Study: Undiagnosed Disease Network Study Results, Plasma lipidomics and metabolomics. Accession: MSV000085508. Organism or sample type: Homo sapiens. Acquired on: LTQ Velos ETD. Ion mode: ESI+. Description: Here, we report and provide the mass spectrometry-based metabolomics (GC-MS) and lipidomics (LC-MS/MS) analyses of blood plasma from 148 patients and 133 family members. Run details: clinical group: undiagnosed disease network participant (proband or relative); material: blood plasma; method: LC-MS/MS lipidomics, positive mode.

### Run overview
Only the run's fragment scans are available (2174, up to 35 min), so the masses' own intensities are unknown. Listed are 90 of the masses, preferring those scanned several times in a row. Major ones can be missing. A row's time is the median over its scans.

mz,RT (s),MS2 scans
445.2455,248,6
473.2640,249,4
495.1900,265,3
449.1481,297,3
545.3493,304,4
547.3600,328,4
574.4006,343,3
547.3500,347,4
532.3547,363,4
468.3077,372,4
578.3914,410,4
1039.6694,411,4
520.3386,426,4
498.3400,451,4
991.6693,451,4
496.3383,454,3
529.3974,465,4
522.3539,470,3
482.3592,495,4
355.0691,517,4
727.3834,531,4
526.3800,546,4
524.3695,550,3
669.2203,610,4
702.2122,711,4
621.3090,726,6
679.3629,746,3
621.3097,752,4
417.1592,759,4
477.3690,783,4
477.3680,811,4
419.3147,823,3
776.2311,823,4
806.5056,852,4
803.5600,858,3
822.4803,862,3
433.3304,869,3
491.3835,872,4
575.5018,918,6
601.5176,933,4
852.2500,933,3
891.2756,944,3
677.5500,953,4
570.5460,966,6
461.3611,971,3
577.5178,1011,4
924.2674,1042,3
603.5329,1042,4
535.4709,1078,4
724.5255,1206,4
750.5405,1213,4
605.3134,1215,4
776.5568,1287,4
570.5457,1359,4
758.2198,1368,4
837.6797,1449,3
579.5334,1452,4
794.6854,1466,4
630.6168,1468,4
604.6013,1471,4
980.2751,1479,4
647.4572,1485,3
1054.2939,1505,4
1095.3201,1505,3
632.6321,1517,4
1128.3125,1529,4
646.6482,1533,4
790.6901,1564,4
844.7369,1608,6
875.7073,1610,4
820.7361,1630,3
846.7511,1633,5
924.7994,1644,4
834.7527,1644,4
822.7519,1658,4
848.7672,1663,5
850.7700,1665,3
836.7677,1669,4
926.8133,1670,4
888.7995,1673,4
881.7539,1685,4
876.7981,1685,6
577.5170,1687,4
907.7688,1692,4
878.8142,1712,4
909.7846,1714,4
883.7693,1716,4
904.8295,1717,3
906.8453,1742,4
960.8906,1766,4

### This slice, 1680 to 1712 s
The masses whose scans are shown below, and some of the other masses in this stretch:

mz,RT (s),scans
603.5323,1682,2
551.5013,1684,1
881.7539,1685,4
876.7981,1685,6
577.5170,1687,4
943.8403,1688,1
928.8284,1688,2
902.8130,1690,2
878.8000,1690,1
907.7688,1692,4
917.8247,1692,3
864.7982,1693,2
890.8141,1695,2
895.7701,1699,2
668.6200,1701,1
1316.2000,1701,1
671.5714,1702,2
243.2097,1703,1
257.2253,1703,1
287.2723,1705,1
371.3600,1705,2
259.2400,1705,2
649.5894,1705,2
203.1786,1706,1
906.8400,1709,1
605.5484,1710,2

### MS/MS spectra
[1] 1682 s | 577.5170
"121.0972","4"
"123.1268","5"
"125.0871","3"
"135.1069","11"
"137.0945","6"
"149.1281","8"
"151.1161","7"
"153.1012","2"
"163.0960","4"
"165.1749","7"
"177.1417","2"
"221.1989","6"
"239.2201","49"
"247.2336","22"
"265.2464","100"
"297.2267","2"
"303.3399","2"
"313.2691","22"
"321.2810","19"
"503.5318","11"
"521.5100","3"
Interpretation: Tentative composition C37H69O4+.

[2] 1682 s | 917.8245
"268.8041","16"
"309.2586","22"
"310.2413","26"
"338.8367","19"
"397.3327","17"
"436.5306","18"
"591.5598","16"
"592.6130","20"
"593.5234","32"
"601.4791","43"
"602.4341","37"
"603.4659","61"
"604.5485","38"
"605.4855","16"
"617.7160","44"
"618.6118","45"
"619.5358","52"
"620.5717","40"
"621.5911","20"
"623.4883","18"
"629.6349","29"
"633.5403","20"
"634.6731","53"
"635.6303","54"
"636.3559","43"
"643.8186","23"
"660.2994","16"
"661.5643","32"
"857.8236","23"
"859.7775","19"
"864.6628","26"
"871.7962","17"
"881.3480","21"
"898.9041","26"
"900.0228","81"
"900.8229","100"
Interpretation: Tentative composition C57H109N2O6+. A better scan would help confirm this.

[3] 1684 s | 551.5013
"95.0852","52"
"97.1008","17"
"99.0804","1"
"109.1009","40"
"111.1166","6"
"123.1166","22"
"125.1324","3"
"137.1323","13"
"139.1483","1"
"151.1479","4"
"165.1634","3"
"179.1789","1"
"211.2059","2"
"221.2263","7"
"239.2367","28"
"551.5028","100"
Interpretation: Ion formula C35H67O4+; adduct and structure open. Likely class: Glycerolipids.
Annotated peaks: 551.5028 precursor | 239.2367 C16H31O+ | 221.2263 C16H29+ | 211.2059 C14H27O+ | 165.1634 C12H21+ | 151.1479 C11H19+ | 137.1323 C10H17+ | 125.1324 C9H17+ | 123.1166 C9H15+ | 111.1166 C8H15+ | 109.1009 C8H13+ | 97.1008 C7H13+ | 95.0852 C7H11+

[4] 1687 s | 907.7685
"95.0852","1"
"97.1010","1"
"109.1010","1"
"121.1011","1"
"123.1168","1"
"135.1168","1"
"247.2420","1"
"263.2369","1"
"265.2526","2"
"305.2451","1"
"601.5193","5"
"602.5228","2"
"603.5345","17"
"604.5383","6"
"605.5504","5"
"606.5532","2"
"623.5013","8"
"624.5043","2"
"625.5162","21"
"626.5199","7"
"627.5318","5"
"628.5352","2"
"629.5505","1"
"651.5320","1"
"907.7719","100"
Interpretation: C57H104NaO6+; most likely C57H104O6 as [M+Na]+. No structure assigned. Likely class: Glycerolipids.
Annotated peaks: 907.7719 precursor | 651.5320 C41H72NaO4+ | 623.5013 C39H68NaO4+ | 605.5504 C39H73O4+ | 603.5345 C39H71O4+ | 601.5193 C39H69O4+ | 265.2526 C18H33O+ | 109.1010 C8H13+ | 95.0852 C7H11+

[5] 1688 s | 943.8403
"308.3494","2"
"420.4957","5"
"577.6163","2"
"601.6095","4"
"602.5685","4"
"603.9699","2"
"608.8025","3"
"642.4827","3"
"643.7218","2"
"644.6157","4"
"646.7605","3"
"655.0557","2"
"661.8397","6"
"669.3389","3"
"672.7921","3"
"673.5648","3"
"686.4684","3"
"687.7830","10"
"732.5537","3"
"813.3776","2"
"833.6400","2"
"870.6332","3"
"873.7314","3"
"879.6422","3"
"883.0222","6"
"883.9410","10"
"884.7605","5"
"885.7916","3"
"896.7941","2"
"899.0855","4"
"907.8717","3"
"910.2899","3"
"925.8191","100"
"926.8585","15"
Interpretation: Tentative composition C59H111N2O6+. Another ion of the same compound would help confirm this.

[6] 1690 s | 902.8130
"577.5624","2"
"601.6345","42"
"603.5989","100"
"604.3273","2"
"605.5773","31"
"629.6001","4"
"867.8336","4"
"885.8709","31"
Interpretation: Comes out with scan 4, and the two masses fit one molecule, C57H104O6, as [M+Na]+ there and [M+NH4]+ here. The ion is then C57H108NO6+.

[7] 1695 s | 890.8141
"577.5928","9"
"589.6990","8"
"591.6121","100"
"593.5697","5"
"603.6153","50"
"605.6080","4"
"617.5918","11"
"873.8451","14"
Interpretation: Ion formula C56H108NO6+; adduct and structure open. A better scan would help confirm this.

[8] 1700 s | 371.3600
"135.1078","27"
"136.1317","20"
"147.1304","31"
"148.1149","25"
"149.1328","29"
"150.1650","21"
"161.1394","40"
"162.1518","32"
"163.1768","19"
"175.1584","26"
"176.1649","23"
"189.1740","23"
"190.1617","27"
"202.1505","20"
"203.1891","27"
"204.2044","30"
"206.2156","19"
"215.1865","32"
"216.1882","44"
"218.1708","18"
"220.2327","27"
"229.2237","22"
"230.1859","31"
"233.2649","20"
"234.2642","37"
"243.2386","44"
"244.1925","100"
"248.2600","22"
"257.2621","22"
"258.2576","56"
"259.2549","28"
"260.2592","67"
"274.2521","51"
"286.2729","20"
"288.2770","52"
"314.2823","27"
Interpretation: Fragments with one fitting formula: 161.1394 C6H17N4O+, 149.1328 C11H17+. No formula scored well. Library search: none.

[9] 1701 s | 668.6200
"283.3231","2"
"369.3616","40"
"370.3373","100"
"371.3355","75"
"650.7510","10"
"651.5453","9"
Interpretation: Tentative composition C41H82NO5+. A better scan would help confirm this. Some main peaks are unassigned, so the spectrum may be mixed.

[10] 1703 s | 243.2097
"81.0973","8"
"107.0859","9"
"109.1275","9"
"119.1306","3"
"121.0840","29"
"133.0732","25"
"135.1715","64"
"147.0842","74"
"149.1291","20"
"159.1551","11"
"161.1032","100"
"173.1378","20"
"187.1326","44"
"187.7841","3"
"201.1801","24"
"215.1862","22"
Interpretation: Ion formula C18H27+; adduct and structure open. A better scan would help confirm this. Some main peaks are unassigned, so the spectrum may be mixed.

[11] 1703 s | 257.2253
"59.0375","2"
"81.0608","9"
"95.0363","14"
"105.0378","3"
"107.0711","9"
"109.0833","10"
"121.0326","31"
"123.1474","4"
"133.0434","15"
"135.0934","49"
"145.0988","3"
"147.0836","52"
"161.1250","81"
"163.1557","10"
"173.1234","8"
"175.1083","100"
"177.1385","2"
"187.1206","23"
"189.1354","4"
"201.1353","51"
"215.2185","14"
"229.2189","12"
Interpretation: Ion formula C19H29+; adduct and structure open. A better scan would help confirm this. Some main peaks are unassigned, so the spectrum may be mixed.

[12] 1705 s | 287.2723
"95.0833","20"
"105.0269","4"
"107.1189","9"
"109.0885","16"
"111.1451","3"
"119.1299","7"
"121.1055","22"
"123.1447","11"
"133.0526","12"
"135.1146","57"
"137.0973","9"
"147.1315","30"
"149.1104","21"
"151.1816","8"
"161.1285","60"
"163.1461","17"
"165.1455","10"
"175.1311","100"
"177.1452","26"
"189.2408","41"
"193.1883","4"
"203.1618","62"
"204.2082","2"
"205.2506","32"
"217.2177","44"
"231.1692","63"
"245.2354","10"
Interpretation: Ion formula C21H35+; adduct and structure open. A better scan would help confirm this. Some main peaks are unassigned, so the spectrum may be mixed.

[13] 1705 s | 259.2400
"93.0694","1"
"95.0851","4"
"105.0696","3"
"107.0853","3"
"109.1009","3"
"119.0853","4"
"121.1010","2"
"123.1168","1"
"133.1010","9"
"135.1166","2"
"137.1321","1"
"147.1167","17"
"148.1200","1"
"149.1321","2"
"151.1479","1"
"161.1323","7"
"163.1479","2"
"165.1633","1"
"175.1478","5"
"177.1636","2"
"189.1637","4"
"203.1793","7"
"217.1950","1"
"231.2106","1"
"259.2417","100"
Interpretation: Ion formula C19H31+; adduct and structure open.
Annotated peaks: 259.2417 precursor | 231.2106 C17H27+ loss of C2H4 | 217.1950 C16H25+ loss of C3H6 | 203.1793 C15H23+ loss of C4H8 | 189.1637 C14H21+ loss of C5H10 | 177.1636 C13H21+ loss of C6H10 | 175.1478 C13H19+ loss of C6H12 | 165.1633 C12H21+ loss of C7H10 | 163.1479 C12H19+ loss of C7H12 | 161.1323 C12H17+ loss of C7H14 | 151.1479 C11H19+ loss of C8H12 | 149.1321 C11H17+ loss of C8H14 | 147.1167 C11H15+ loss of C8H16 | 137.1321 C10H17+ loss of C9H14 | 135.1166 C10H15+ loss of C9H16 | 133.1010 C10H13+ loss of C9H18 | 123.1168 C9H15+ loss of C10H16 | 121.1010 C9H13+ loss of C10H18 | 119.0853 C9H11+ loss of C10H20 | 109.1009 C8H13+ loss of C11H18 | 107.0853 C8H11+ loss of C11H20 | 105.0696 C8H9+ loss of C11H22 | 95.0851 C7H11+ loss of C12H20 | 93.0694 C7H9+ loss of C12H22

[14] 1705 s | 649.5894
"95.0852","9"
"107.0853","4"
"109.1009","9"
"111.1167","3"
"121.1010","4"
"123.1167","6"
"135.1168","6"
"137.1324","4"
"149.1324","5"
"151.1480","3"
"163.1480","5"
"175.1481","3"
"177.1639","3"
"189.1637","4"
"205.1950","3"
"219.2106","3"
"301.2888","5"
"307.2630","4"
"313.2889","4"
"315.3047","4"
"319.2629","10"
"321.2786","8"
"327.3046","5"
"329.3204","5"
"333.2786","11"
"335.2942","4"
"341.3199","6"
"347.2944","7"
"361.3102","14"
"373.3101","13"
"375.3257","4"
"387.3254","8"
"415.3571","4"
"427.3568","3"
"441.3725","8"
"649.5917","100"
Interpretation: Tentative composition C45H77O2+.
Annotated peaks: 649.5917 precursor | 441.3725 C30H49O2+ | 427.3568 C29H47O2+ | 415.3571 C28H47O2+ | 387.3254 C26H43O2+ | 375.3257 C25H43O2+ | 373.3101 C25H41O2+ | 361.3102 C24H41O2+ | 347.2944 C23H39O2+ | 341.3199 C25H41+ | 335.2942 C22H39O2+ | 333.2786 C22H37O2+ | 329.3204 C24H41+ | 327.3046 C24H39+ | 321.2786 C21H37O2+ | 319.2629 C21H35O2+ | 315.3047 C23H39+ | 313.2889 C23H37+ | 307.2630 C20H35O2+ | 301.2888 C22H37+ | 219.2106 C16H27+ | 205.1950 C15H25+ | 189.1637 C14H21+ | 177.1639 C13H21+ | 175.1481 C13H19+ | 163.1480 C12H19+ | 151.1480 C11H19+ | 149.1324 C11H17+ | 137.1324 C10H17+ | 135.1168 C10H15+ | 123.1167 C9H15+ | 121.1010 C9H13+ | 111.1167 C8H15+ | 109.1009 C8H13+ | 107.0853 C8H11+ | 95.0852 C7H11+

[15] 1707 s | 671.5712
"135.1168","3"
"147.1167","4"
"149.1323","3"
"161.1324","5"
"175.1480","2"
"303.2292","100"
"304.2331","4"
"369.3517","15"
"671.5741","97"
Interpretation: C45H76O2, [M+Na]+: CE 18:2 or an isomer (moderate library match). Compound class: cholesteryl ester.
Annotated peaks: 671.5741 precursor | 369.3517 C27H45+ | 303.2292 C18H32NaO2+ | 161.1324 C12H17+

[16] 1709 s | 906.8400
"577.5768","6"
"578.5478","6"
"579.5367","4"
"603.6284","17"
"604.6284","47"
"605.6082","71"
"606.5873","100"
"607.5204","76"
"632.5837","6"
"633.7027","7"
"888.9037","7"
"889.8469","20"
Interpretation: Tentative composition C57H110NO6+. What was isolated is the M+2 isotope of that ion.

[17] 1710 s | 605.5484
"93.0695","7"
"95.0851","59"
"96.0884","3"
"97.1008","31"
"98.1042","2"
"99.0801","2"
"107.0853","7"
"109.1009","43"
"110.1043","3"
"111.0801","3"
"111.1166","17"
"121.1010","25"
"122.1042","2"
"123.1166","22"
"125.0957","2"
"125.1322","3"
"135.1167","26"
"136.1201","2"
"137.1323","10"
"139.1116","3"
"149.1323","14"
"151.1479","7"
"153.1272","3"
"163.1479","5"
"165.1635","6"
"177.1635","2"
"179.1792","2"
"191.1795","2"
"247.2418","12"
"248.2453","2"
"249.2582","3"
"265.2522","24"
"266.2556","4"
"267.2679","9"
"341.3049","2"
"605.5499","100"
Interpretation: Ion formula C39H73O4+; adduct and structure open. Likely class: Glycerolipids.
Annotated peaks: 605.5499 precursor | 267.2679 C18H35O+ | 265.2522 C18H33O+ | 249.2582 C18H33+ | 247.2418 C18H31+ | 177.1635 C13H21+ | 165.1635 C12H21+ | 163.1479 C12H19+ | 153.1272 C10H17O+ | 151.1479 C11H19+ | 149.1323 C11H17+ | 139.1116 C9H15O+ | 137.1323 C10H17+ | 135.1167 C10H15+ | 125.1322 C9H17+ | 123.1166 C9H15+ | 121.1010 C9H13+ | 111.1166 C8H15+ | 111.0801 C7H11O+ | 109.1009 C8H13+ | 107.0853 C8H11+ | 97.1008 C7H13+ | 95.0851 C7H11+ | 93.0695 C7H9+

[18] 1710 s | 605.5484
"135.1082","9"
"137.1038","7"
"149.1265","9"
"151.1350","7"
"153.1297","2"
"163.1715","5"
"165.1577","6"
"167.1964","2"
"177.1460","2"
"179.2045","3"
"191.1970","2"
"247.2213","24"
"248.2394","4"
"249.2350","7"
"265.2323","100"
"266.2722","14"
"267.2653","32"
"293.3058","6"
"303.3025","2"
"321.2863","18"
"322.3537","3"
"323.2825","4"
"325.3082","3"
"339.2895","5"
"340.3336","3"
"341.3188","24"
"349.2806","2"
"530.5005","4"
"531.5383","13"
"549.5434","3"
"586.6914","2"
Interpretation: Ion formula C39H73O4+; adduct and structure open. A better scan would help confirm this.

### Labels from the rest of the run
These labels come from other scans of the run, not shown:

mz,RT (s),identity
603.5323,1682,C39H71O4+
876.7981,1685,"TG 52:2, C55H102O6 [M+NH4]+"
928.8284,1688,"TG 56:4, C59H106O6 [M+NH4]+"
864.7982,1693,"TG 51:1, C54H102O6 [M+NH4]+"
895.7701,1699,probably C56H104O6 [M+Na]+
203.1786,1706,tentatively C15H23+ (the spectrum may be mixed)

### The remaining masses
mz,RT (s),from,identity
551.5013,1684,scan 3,C35H67O4+
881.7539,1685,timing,probably [M+Na]+ of the molecule that gives 876.7981 (TG 52:2)
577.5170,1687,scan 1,tentatively C37H69O4+
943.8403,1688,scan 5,tentatively C59H111N2O6+
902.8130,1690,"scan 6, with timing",probably [M+NH4]+ of the molecule that gives 907.7688 (C57H104O6)
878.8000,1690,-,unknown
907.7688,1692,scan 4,probably C57H104O6 [M+Na]+
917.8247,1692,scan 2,tentatively C57H109N2O6+
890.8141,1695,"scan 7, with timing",probably [M+NH4]+ of the molecule that gives 895.7701 (C56H104O6)
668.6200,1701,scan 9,tentatively C41H82NO5+ (the spectrum may be mixed)
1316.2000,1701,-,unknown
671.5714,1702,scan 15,"tentatively CE 18:2 or an isomer, C45H76O2 [M+Na]+"
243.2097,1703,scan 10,probably C18H27+ (the spectrum may be mixed)
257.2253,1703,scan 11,probably C19H29+ (the spectrum may be mixed)
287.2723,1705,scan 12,probably C21H35+ (the spectrum may be mixed)
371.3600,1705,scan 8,unknown
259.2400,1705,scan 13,C19H31+
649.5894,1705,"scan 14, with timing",probably [M+H]+ of the molecule that gives 671.5714 (tentatively CE 18:2 or an isomer)
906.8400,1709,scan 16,perhaps an isotope peak of C57H110NO6+
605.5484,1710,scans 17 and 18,C39H73O4+

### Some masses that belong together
- At 1685 s, 2 masses probably come from one molecule, TG 52:2 (C55H102O6): 876.7981 [M+NH4]+ and 881.7539 [M+Na]+.
- At 1692 s, 2 masses probably come from one molecule, C57H104O6: 907.7688 [M+Na]+ and 902.8130 [M+NH4]+.
- At 1699 s, 2 masses probably come from one molecule, C56H104O6: 895.7701 [M+Na]+ and 890.8141 [M+NH4]+.
- At 1702 s, 2 masses probably come from one molecule, tentatively CE 18:2 or an isomer (C45H76O2): 671.5714 [M+Na]+ and 649.5894 [M+H]+.